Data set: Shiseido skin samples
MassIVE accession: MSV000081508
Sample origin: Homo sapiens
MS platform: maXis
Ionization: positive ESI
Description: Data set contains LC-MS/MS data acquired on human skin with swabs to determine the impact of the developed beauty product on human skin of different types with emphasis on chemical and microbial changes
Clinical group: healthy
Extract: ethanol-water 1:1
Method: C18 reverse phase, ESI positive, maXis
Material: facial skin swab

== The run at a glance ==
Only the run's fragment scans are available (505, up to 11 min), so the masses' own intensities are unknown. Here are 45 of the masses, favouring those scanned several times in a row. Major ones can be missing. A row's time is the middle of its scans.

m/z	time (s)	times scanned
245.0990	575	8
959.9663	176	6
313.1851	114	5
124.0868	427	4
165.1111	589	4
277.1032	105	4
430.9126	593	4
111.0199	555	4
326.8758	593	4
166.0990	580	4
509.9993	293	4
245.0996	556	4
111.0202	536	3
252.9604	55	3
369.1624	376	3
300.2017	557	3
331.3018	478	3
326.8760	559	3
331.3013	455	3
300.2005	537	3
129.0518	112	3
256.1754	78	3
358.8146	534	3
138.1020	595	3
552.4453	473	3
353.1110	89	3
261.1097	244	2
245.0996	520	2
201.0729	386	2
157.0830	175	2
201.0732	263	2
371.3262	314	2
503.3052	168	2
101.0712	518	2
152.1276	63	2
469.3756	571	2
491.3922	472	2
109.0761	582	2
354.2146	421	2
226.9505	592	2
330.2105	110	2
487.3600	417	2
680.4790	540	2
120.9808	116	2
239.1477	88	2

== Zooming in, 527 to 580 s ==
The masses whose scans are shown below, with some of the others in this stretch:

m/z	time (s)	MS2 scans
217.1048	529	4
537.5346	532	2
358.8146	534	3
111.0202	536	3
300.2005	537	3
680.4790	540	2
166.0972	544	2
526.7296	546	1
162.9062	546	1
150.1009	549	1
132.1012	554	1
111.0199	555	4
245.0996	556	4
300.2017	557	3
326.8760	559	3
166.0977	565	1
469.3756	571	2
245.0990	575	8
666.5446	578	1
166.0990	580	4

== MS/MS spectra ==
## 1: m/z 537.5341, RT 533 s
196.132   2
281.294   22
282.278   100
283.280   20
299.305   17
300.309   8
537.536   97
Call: Tentatively N-[2-(hexadecanoylamino)ethyl]hexadecanamide, CCCCCCCCCCCCCCCC(=O)NCCNC(=O)CCCCCCCCCCCCCCC or a related isomer (C34H68N2O2, [M+H]+). Class: Fatty Acyls.
Peak assignments: 537.536 C34H69N2O2+ precursor | 299.305 C18H39N2O+ | 282.278 C18H36NO+ | 281.294 C18H37N2+

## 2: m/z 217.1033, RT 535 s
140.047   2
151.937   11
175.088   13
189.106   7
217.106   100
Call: Reads as inorganic or metal-containing ion. This scan alone may not settle the call.

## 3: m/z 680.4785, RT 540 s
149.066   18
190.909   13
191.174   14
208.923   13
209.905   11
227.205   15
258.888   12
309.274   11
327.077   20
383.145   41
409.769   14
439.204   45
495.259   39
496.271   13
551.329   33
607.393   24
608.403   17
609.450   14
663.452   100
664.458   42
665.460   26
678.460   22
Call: Best ion formula, uncertain: C42H67NO4P+. Another ion of the same compound would help confirm this.
Peak assignments: 663.452 C42H64O4P+ (loss of NH3) | 609.450 C39H62O3P+ (loss of C3H5NO) | 607.393 C38H56O4P+ (loss of C4H11N) | 551.329 C34H48O4P+ (loss of C8H19N) | 439.204 C26H32O4P+ | 383.145 C22H24O4P+ | 327.077 C18H16O4P+

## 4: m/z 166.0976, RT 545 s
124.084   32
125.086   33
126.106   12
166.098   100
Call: Ion formula C8H12N3O+; adduct and structure open. This scan alone may not settle the call.

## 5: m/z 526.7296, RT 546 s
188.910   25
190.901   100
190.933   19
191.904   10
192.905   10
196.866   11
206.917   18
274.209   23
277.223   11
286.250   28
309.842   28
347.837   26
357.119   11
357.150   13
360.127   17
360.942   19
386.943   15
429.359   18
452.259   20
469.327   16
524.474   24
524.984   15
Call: Reads as inorganic or metal-containing ion. This scan alone may not settle the call.

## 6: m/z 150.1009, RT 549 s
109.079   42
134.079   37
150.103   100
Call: Best ion formula, uncertain: C8H12N3+. This scan alone may not settle the call.

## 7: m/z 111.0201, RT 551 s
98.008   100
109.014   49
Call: Best ion formula, uncertain: C2H8O3P+. This scan alone may not settle the call.

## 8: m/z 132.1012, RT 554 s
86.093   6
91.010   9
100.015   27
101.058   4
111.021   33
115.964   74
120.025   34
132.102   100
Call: Ion formula C6H14NO2+; adduct and structure open. This scan alone may not settle the call. Much of the strong signal is not assigned to this ion.

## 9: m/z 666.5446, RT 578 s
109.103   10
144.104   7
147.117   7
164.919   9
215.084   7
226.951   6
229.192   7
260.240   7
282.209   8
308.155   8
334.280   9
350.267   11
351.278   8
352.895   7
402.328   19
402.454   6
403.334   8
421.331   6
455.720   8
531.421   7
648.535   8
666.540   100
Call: Mass differences fit H2O to 648.535. By mass alone: 144.104 C7H14NO2+, 109.103 C8H13+.

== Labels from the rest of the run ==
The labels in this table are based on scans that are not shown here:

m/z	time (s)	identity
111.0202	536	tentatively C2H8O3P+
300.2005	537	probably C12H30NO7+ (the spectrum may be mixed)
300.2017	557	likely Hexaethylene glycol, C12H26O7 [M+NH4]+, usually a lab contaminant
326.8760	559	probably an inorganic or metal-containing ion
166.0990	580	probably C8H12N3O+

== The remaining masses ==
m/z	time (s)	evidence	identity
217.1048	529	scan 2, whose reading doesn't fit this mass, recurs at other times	not assigned (perhaps background, or a peak's tail)
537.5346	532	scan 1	tentatively N-[2-(hexadecanoylamino)ethyl]hexadecanamide or an isomer, C34H68N2O2 [M+H]+, usually a lab contaminant
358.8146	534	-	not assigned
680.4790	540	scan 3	tentatively C42H67NO4P+
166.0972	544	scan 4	probably C8H12N3O+
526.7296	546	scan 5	probably an inorganic or metal-containing ion
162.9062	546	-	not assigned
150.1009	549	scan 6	tentatively C8H12N3+
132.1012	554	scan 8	probably C6H14NO2+ (the spectrum may be mixed)
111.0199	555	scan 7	tentatively C2H8O3P+
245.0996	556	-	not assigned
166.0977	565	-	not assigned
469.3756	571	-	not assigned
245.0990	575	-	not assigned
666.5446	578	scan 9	not assigned